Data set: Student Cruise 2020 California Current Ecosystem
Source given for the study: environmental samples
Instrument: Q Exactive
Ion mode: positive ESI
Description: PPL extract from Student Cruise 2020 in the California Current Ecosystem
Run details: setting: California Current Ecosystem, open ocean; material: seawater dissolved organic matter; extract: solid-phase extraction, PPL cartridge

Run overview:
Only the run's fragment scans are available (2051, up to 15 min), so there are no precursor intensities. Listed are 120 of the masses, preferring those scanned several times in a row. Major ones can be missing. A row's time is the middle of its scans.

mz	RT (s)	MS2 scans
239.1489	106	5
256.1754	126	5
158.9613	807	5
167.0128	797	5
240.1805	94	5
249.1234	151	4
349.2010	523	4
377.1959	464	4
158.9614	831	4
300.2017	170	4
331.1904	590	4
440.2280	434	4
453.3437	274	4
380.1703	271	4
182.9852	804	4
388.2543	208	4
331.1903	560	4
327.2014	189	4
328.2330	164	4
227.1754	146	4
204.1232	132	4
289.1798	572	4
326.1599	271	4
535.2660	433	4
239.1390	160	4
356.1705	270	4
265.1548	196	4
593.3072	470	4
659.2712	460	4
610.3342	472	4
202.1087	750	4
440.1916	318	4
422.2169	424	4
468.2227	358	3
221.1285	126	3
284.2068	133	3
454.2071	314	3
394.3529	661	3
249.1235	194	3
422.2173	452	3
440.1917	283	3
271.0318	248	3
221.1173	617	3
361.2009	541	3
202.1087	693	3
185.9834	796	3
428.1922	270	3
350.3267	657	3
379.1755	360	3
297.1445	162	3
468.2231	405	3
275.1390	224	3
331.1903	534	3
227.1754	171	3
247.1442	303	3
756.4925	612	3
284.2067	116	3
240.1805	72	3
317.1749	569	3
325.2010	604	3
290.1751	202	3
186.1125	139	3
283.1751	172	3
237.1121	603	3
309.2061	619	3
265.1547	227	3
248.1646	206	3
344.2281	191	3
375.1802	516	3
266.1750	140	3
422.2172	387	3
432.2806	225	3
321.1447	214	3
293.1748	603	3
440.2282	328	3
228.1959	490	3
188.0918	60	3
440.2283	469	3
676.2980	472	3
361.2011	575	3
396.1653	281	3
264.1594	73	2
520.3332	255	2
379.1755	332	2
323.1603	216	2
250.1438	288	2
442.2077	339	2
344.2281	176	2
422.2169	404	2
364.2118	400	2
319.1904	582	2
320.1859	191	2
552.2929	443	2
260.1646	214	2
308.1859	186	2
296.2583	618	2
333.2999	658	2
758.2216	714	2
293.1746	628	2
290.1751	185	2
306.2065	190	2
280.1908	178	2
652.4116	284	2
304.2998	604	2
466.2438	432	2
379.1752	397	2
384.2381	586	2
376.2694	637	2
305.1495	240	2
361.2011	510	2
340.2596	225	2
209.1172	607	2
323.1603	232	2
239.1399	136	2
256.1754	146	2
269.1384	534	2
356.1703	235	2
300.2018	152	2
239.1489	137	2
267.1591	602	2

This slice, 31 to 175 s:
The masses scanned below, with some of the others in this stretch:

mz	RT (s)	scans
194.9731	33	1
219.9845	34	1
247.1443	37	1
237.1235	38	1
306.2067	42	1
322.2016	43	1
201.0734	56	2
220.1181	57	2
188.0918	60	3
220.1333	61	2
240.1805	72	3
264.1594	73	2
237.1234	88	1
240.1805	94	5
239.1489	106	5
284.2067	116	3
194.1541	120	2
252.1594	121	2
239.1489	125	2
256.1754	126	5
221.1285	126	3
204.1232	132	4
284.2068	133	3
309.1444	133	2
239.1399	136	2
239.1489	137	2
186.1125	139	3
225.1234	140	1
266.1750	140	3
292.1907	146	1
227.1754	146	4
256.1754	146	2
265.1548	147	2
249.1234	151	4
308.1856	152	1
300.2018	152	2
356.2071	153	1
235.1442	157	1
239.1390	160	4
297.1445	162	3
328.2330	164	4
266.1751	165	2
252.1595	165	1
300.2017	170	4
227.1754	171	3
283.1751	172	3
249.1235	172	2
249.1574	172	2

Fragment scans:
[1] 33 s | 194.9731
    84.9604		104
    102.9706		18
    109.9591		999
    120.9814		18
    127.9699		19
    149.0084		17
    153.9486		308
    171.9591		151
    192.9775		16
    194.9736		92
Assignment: Reads as inorganic or metal-containing ion. Estimated probability 0.80.

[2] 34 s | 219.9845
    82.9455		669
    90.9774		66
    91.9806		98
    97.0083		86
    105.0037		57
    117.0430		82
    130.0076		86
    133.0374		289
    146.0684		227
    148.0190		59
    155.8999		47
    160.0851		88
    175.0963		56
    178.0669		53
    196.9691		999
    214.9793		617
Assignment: Reads as inorganic or metal-containing ion. Estimated probability 0.80.

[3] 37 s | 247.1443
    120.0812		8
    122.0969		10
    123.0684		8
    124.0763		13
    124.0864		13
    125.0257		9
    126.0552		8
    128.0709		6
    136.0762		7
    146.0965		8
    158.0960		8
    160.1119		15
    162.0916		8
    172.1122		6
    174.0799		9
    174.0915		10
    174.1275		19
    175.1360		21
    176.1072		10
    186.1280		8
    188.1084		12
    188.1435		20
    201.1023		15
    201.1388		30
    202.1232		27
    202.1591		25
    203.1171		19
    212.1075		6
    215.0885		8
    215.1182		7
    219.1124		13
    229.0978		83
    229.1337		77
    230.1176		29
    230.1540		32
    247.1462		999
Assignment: Tentative composition C14H19N2O2+. Estimated probability 0.69.
Peak formulas, by exact mass: 120.0812 C8H10N+ (C6H9NO2 lost) | 122.0969 C8H12N+ (C6H7NO2 lost) | 124.0763 C7H10NO+ (C7H9NO lost) | 126.0552 C6H8NO2+ (C8H11N lost) | 128.0709 C6H10NO2+ (C8H9N lost) | 136.0762 C8H10NO+ (C6H9NO lost) | 146.0965 C10H12N+ (C4H7NO2 lost) | 158.0960 C11H12N+ (C3H7NO2 lost) | 160.1119 C11H14N+ (C3H5NO2 lost) | 162.0916 C10H12NO+ (C4H7NO lost) | 172.1122 C12H14N+ (C2H5NO2 lost) | 174.0799 C10H10N2O+• | 174.0915 C11H12NO+ (C3H7NO lost) | 174.1275 C12H16N+ (C2H3NO2 lost) | 175.1360 C12H17N+• | 176.1072 C11H14NO+ (C3H5NO lost) | 186.1280 C13H16N+ (CH3NO2 lost) | 188.1084 C12H14NO+ (C2H5NO lost) | 188.1435 C13H18N+ (CHNO2 lost) | 201.1023 C12H13N2O+ (C2H6O lost) | 201.1388 C13H17N2+ (CH2O2 lost) | 202.1232 C13H16NO+ (CH3NO lost) | 212.1075 C14H14NO+ (H2O + NH3 lost) | 215.1182 C13H15N2O+ (CH4O lost) | 229.1337 C14H17N2O+ (H2O lost) | 230.1176 C14H16NO2+ (NH3 lost) | 247.1462 C14H19N2O2+ precursor

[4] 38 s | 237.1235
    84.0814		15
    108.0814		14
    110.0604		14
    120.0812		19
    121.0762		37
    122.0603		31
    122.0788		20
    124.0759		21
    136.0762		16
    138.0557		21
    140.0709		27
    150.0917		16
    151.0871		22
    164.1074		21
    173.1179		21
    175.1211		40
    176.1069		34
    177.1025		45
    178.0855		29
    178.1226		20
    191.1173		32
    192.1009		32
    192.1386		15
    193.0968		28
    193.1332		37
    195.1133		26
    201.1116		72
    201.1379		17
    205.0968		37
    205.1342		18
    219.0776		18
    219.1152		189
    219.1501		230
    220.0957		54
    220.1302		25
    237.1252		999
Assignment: Tentative composition C12H17N2O3+. The call may need more than this one scan.

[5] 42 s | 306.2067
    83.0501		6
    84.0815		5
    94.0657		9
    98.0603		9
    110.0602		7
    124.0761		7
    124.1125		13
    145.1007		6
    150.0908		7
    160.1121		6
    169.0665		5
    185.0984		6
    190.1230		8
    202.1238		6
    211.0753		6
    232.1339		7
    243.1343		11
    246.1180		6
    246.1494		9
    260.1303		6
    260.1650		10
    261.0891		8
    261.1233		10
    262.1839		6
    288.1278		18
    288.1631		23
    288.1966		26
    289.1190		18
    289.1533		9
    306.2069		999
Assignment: Tentative composition C18H28NO3+.

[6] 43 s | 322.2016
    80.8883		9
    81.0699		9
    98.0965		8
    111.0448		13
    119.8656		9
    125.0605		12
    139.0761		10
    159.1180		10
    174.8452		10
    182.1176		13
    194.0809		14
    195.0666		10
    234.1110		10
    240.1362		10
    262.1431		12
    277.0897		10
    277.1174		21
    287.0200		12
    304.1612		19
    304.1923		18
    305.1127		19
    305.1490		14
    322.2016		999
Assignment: Composition C18H28NO4+; not identified further. This scan alone may not settle the call.

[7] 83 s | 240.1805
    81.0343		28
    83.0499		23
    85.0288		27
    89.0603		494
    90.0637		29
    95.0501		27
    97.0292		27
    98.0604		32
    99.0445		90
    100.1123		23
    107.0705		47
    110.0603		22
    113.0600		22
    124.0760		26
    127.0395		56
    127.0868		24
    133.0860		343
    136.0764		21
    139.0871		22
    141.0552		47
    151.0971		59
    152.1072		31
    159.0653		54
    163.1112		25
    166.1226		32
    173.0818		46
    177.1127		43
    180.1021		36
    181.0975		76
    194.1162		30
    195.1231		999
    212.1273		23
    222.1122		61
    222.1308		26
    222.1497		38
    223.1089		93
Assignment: Likely formula C10H22O5 ([M+NH4]+, ion C10H26NO5+). Estimated probability 0.89. Class: Organooxygen compounds.
Peak formulas, by exact mass: 89.0603 C4H9O2+ | 99.0445 C5H7O2+ | 107.0705 C4H11O3+ (C6H15NO2 lost) | 151.0971 C6H15O4+ (C4H11NO lost) | 177.1127 C8H17O4+ | 195.1231 C8H19O5+ (C2H7N lost)
Ranked candidates for C10H22O5 [M+NH4]+: 3,6,9,12-Tetraoxatetradecan-1-ol, CCOCCOCCOCCOCCO: 43% | other: 57%

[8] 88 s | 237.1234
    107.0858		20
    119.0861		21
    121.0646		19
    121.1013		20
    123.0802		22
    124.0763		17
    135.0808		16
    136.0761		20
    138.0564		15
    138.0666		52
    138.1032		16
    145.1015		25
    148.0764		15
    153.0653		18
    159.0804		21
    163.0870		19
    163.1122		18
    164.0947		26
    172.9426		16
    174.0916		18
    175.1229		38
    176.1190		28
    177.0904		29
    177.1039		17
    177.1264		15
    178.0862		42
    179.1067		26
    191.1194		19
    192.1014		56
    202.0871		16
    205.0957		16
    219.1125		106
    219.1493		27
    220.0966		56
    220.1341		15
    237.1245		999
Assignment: Likely formula C12H16N2O3 ([M+H]+, ion C12H17N2O3+). Estimated probability 0.71.
Peak formulas, by exact mass: 107.0858 C8H11+ (C4H6N2O3 lost) | 119.0861 C9H11+ (C3H6N2O3 lost) | 121.0646 C8H9O+ (C4H8N2O2 lost) | 121.1013 C9H13+ (C3H4N2O3 lost) | 123.0802 C8H11O+ (C4H6N2O2 lost) | 124.0763 C7H10NO+ (C5H7NO2 lost) | 135.0808 C9H11O+ (C3H6N2O2 lost) | 136.0761 C8H10NO+ (C4H7NO2 lost) | 138.0564 C7H8NO2+ (C5H9NO lost) | 148.0764 C9H10NO+ (C3H7NO2 lost) | 159.0804 C11H11O+ (CH6N2O2 lost) | 163.0870 C9H11N2O+ (C3H6O2 lost) | 163.1122 C11H15O+ (CH2N2O2 lost) | 164.0947 C9H12N2O+• | 174.0916 C11H12NO+ (CH5NO2 lost) | 175.1229 C11H15N2+ (CH2O3 lost) | 178.0862 C10H12NO2+ (C2H5NO lost) | 179.1067 C11H15O2+ (CH2N2O lost) | 191.1194 C11H15N2O+ (CH2O2 lost) | 202.0871 C12H12NO2+ (H2O + NH3 lost) | 220.0966 C12H14NO3+ (NH3 lost) | 237.1245 C12H17N2O3+ precursor

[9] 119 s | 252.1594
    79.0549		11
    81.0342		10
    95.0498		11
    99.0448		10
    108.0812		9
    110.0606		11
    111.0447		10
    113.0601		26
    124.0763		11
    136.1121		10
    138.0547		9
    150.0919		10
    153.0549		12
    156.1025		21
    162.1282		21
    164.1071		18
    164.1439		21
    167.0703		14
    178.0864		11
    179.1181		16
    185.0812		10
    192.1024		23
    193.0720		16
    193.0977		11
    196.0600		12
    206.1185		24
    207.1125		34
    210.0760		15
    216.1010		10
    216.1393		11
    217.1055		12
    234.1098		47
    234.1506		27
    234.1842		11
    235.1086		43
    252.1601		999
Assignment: Tentative composition C14H22NO3+. Estimated probability 0.85.
Peak formulas, by exact mass: 79.0549 C6H7+ (C8H15NO3 lost) | 81.0342 C5H5O+ (C9H17NO2 lost) | 95.0498 C6H7O+ (C8H15NO2 lost) | 99.0448 C5H7O2+ (C9H15NO lost) | 108.0812 C7H10N+ (C7H12O3 lost) | 110.0606 C6H8NO+ (C8H14O2 lost) | 111.0447 C6H7O2+ (C8H15NO lost) | 113.0601 C6H9O2+ (C8H13NO lost) | 124.0763 C7H10NO+ (C7H12O2 lost) | 136.1121 C9H14N+ (C5H8O3 lost) | 138.0547 C7H8NO2+ (C7H14O lost) | 150.0919 C9H12NO+ (C5H10O2 lost) | 153.0549 C8H9O3+ (C6H13N lost) | 156.1025 C8H14NO2+ (C6H8O lost) | 162.1282 C11H16N+ (C3H6O3 lost) | 164.1071 C10H14NO+ (C4H8O2 lost) | 164.1439 C11H18N+ (C3H4O3 lost) | 167.0703 C9H11O3+ (C5H11N lost) | 178.0864 C10H12NO2+ (C4H10O lost) | 192.1024 C11H14NO2+ (C3H8O lost) | 206.1185 C12H16NO2+ (C2H6O lost) | 216.1393 C14H18NO+ (2 H2O lost) | 234.1506 C14H20NO2+ (H2O lost) | 252.1601 C14H22NO3+ precursor

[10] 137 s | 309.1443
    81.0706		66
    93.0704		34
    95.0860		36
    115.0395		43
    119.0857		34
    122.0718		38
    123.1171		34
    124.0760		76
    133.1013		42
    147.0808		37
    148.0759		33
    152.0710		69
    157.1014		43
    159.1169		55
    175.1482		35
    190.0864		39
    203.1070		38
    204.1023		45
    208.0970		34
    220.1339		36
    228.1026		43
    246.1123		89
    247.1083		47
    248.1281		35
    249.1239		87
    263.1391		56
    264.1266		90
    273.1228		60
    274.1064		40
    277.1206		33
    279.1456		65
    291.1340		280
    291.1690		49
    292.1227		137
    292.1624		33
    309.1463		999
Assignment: Composition C15H21N2O5+; not identified further. This scan alone may not settle the call. Estimated probability 0.97.
Peak formulas, by exact mass: 81.0706 C6H9+ | 93.0704 C7H9+ | 95.0860 C7H11+ | 115.0395 C5H7O3+ (C10H14N2O2 lost) | 119.0857 C9H11+ (C6H10N2O5 lost) | 123.1171 C9H15+ (C6H6N2O5 lost) | 124.0760 C7H10NO+ (C8H11NO4 lost) | 147.0808 C10H11O+ (C5H10N2O4 lost) | 148.0759 C9H10NO+ (C6H11NO4 lost) | 152.0710 C8H10NO2+ (C7H11NO3 lost) | 157.1014 C12H13+ (C3H8N2O5 lost) | 159.1169 C12H15+ (C3H6N2O5 lost) | 175.1482 C13H19+ (C2H2N2O5 lost) | 190.0864 C11H12NO2+ (C4H9NO3 lost) | 203.1070 C13H15O2+ (C2H6N2O3 lost) | 204.1023 C12H14NO2+ (C3H7NO3 lost) | 208.0970 C11H14NO3+ (C4H7NO2 lost) | 220.1339 C13H18NO2+ (C2H3NO3 lost) | 228.1026 C14H14NO2+ | 246.1123 C14H16NO3+ (CH5NO2 lost) | 247.1083 C13H15N2O3+ (C2H6O2 lost) | 248.1281 C14H18NO3+ (CH3NO2 lost) | 249.1239 C13H17N2O3+ (C2H4O2 lost) | 263.1391 C14H19N2O3+ (CH2O2 lost) | 291.1340 C15H19N2O4+ (H2O lost) | 309.1463 C15H21N2O5+ precursor

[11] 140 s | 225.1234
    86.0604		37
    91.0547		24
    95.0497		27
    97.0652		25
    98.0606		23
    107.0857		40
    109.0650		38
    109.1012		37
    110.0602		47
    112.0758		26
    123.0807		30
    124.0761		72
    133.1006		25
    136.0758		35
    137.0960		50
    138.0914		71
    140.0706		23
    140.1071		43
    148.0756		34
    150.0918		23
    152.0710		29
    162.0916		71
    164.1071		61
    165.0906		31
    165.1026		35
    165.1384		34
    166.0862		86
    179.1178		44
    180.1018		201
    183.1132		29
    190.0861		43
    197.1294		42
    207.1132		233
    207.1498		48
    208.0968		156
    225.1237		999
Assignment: Likely formula C11H16N2O3 ([M+H]+, ion C11H17N2O3+). Estimated probability 0.82.
Peak formulas, by exact mass: 86.0604 C4H8NO+ (C7H9NO2 lost) | 91.0547 C7H7+ (C4H10N2O3 lost) | 95.0497 C6H7O+ (C5H10N2O2 lost) | 97.0652 C6H9O+ (C5H8N2O2 lost) | 98.0606 C5H8NO+ (C6H9NO2 lost) | 107.0857 C8H11+ (C3H6N2O3 lost) | 109.0650 C7H9O+ (C4H8N2O2 lost) | 109.1012 C8H13+ (C3H4N2O3 lost) | 110.0602 C6H8NO+ (C5H9NO2 lost) | 112.0758 C6H10NO+ (C5H7NO2 lost) | 123.0807 C8H11O+ (C3H6N2O2 lost) | 124.0761 C7H10NO+ (C4H7NO2 lost) | 136.0758 C8H10NO+ (C3H7NO2 lost) | 137.0960 C9H13O+ (C2H4N2O2 lost) | 138.0914 C8H12NO+ (C3H5NO2 lost) | 140.0706 C7H10NO2+ (C4H7NO lost) | 140.1071 C8H14NO+ (C3H3NO2 lost) | 148.0756 C9H10NO+ (C2H7NO2 lost) | 150.0918 C9H12NO+ (C2H5NO2 lost) | 152.0710 C8H10NO2+ (C3H7NO lost) | 162.0916 C10H12NO+ (CH5NO2 lost) | 164.1071 C10H14NO+ (CH3NO2 lost) | 165.0906 C10H13O2+ (CH4N2O lost) | 165.1026 C9H13N2O+ (C2H4O2 lost) | 166.0862 C9H12NO2+ (C2H5NO lost) | 179.1178 C10H15N2O+ (CH2O2 lost) | 180.1018 C10H14NO2+ (CH3NO lost) | 183.1132 C9H15N2O2+ (C2H2O lost) | 190.0861 C11H12NO2+ (H2O + NH3 lost) | 197.1294 C10H17N2O2+ (CO lost) | 207.1132 C11H15N2O2+ (H2O lost) | 208.0968 C11H14NO3+ (NH3 lost) | 225.1237 C11H17N2O3+ precursor

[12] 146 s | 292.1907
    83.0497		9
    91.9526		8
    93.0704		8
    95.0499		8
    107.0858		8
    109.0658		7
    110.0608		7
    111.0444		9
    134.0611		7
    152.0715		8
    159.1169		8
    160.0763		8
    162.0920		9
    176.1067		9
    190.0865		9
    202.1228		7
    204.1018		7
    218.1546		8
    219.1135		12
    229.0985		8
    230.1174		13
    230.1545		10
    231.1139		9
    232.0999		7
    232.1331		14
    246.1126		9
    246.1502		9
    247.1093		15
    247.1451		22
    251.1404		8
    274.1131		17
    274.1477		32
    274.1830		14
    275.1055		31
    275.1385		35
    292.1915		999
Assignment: Tentative composition C17H26NO3+.

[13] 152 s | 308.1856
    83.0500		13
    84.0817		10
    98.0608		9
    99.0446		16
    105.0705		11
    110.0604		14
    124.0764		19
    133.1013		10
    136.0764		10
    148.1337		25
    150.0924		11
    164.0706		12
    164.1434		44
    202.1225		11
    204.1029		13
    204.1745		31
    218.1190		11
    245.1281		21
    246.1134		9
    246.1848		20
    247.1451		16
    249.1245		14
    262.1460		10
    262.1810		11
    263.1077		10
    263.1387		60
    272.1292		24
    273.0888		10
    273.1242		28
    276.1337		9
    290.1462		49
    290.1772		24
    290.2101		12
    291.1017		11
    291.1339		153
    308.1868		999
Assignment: Tentative composition C17H26NO4+. Another ion of the same compound would help confirm this.

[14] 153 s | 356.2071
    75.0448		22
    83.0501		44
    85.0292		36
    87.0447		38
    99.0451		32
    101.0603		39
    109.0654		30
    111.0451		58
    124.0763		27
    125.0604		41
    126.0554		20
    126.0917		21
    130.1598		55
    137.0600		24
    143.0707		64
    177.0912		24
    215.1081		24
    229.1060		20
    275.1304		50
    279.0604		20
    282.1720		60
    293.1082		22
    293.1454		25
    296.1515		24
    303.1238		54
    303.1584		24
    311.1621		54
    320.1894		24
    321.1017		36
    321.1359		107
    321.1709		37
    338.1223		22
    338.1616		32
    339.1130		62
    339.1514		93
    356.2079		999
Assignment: Precursor loses H2O + NH3 to 321.1709. Small ions: 143.0707 C7H11O3+, 130.1598 C8H20N+, 126.0917 C7H12NO+, 126.0554 C6H8NO2+, 125.0604 C7H9O2+, 124.0763 C7H10NO+, 109.0654 C7H9O+, 101.0603 C5H9O2+, 87.0447 C4H7O2+, 85.0292 C4H5O2+.

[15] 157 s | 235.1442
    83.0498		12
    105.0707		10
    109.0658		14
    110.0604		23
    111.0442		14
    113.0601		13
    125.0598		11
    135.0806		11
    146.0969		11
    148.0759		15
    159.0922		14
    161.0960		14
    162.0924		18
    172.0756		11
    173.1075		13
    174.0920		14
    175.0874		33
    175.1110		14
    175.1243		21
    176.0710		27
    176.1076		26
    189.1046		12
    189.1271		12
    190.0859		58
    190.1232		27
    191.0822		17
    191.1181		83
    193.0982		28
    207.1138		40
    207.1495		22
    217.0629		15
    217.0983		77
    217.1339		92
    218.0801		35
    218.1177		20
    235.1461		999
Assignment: Tentative composition C13H19N2O2+. Estimated probability 0.81.
Peak formulas, by exact mass: 83.0498 C5H7O+ (C8H12N2O lost) | 105.0707 C8H9+ (C5H10N2O2 lost) | 109.0658 C7H9O+ (C6H10N2O lost) | 110.0604 C6H8NO+ (C7H11NO lost) | 111.0442 C6H7O2+ (C7H12N2 lost) | 113.0601 C6H9O2+ (C7H10N2 lost) | 125.0598 C7H9O2+ (C6H10N2 lost) | 135.0806 C9H11O+ (C4H8N2O lost) | 146.0969 C10H12N+ (C3H7NO2 lost) | 148.0759 C9H10NO+ (C4H9NO lost) | 159.0922 C10H11N2+ (C3H8O2 lost) | 161.0960 C11H13O+ (C2H6N2O lost) | 162.0924 C10H12NO+ (C3H7NO lost) | 172.0756 C11H10NO+ | 173.1075 C11H13N2+ (C2H6O2 lost) | 174.0920 C11H12NO+ (C2H7NO lost) | 175.0874 C10H11N2O+ (C3H8O lost) | 175.1243 C11H15N2+ (C2H4O2 lost) | 176.0710 C10H10NO2+ (C3H9N lost) | 176.1076 C11H14NO+ (C2H5NO lost) | 190.1232 C12H16NO+ (CH3NO lost) | 191.0822 C10H11N2O2+ (C3H8 lost) | 191.1181 C11H15N2O+ (C2H4O lost) | 193.0982 C10H13N2O2+ (C3H6 lost) | 207.1138 C11H15N2O2+ (C2H4 lost) | 207.1495 C12H19N2O+ (CO lost) | 217.1339 C13H17N2O+ (H2O lost) | 218.1177 C13H16NO2+ (NH3 lost) | 235.1461 C13H19N2O2+ precursor

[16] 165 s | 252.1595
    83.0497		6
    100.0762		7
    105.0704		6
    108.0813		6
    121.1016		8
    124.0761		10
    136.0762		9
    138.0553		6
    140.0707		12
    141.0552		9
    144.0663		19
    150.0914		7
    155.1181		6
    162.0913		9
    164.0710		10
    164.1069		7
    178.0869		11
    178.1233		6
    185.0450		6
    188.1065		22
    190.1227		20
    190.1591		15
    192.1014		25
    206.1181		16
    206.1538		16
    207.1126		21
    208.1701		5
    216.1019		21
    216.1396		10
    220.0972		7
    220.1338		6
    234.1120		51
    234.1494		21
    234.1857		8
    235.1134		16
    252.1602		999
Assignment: Tentative composition C14H22NO3+. Estimated probability 0.88.
Peak formulas, by exact mass: 83.0497 C5H7O+ (C9H15NO2 lost) | 100.0762 C5H10NO+ (C9H12O2 lost) | 105.0704 C8H9+ (C6H13NO3 lost) | 108.0813 C7H10N+ (C7H12O3 lost) | 121.1016 C9H13+ (C5H9NO3 lost) | 124.0761 C7H10NO+ (C7H12O2 lost) | 136.0762 C8H10NO+ (C6H12O2 lost) | 138.0553 C7H8NO2+ (C7H14O lost) | 140.0707 C7H10NO2+ (C7H12O lost) | 141.0552 C7H9O3+ (C7H13N lost) | 144.0663 C6H10NO3+ (C8H12 lost) | 150.0914 C9H12NO+ (C5H10O2 lost) | 162.0913 C10H12NO+ (C4H10O2 lost) | 164.0710 C9H10NO2+ (C5H12O lost) | 164.1069 C10H14NO+ (C4H8O2 lost) | 178.0869 C10H12NO2+ (C4H10O lost) | 178.1233 C11H16NO+ (C3H6O2 lost) | 190.1227 C12H16NO+ (C2H6O2 lost) | 190.1591 C13H20N+ (CH2O3 lost) | 206.1181 C12H16NO2+ (C2H6O lost) | 206.1538 C13H20NO+ (CH2O2 lost) | 208.1701 C13H22NO+ (CO2 lost) | 216.1396 C14H18NO+ (2 H2O lost) | 220.1338 C13H18NO2+ (CH4O lost) | 234.1494 C14H20NO2+ (H2O lost) | 252.1602 C14H22NO3+ precursor

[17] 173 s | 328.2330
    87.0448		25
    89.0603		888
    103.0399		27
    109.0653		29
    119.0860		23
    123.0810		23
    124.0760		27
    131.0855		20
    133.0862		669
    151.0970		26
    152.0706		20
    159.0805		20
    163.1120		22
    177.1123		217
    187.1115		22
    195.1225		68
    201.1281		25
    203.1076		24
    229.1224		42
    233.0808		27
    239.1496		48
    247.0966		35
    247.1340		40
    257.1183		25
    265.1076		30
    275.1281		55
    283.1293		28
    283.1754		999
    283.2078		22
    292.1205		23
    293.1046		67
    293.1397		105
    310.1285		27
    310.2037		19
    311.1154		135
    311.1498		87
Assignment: Likely formula C14H30O7 ([M+NH4]+, ion C14H34NO7+). Estimated probability 0.96. Class: Organooxygen compounds.
Peak formulas, by exact mass: 89.0603 C4H9O2+ | 177.1123 C8H17O4+ | 195.1225 C8H19O5+ (C6H15NO2 lost) | 239.1496 C10H23O6+ (C4H11NO lost) | 283.1754 C12H27O7+ (C2H7N lost)

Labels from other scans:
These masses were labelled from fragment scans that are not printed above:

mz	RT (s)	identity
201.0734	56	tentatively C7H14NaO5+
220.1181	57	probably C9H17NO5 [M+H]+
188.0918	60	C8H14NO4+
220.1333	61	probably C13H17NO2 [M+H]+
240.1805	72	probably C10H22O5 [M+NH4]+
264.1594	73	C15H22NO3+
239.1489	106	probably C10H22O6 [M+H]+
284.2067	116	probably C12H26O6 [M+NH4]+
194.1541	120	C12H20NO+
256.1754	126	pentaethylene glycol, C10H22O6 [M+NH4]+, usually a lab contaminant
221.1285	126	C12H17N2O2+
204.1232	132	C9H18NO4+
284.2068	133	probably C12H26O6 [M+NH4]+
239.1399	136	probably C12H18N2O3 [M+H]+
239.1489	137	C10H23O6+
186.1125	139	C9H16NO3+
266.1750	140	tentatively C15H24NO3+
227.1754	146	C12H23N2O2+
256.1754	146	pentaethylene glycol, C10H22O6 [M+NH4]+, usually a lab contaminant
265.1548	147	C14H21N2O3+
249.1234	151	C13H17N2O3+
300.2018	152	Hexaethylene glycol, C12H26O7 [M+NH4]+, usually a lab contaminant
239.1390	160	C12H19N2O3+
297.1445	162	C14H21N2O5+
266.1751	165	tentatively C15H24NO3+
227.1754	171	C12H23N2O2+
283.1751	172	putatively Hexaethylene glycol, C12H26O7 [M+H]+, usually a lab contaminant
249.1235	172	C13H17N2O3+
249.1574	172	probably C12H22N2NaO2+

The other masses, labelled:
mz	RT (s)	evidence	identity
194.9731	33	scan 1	probably an inorganic or metal-containing ion
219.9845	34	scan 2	probably an inorganic or metal-containing ion
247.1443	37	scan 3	tentatively C14H19N2O2+
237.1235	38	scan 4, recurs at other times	tentatively C12H17N2O3+ (perhaps background, or a peak's tail)
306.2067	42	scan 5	tentatively C18H28NO3+
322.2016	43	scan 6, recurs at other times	probably C18H28NO4+ (perhaps background, or a peak's tail)
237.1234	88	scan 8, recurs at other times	probably C12H16N2O3 [M+H]+ (perhaps background, or a peak's tail)
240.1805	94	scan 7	probably C10H22O5 [M+NH4]+
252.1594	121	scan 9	tentatively C14H22NO3+
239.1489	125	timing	probably [M+H]+ of the molecule that gives 256.1754 (pentaethylene glycol), usually a lab contaminant
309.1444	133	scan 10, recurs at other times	probably C15H21N2O5+ (perhaps background, or a peak's tail)
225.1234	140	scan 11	probably C11H16N2O3 [M+H]+
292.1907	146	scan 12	tentatively C17H26NO3+
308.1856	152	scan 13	tentatively C17H26NO4+
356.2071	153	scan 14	not assigned
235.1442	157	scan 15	tentatively C13H19N2O2+
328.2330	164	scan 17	probably C14H30O7 [M+NH4]+
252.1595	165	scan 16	tentatively C14H22NO3+
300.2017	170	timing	probably [M+NH4]+ of the molecule that gives 283.1751 (putatively Hexaethylene glycol), usually a lab contaminant

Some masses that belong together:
- At 126 s, 2 masses probably come from one molecule, pentaethylene glycol (C10H22O6), usually a lab contaminant: 256.1754 [M+NH4]+ and 239.1489 [M+H]+.
- At 172 s, 2 masses probably come from one molecule, putatively Hexaethylene glycol (C12H26O7), usually a lab contaminant: 283.1751 [M+H]+ and 300.2017 [M+NH4]+.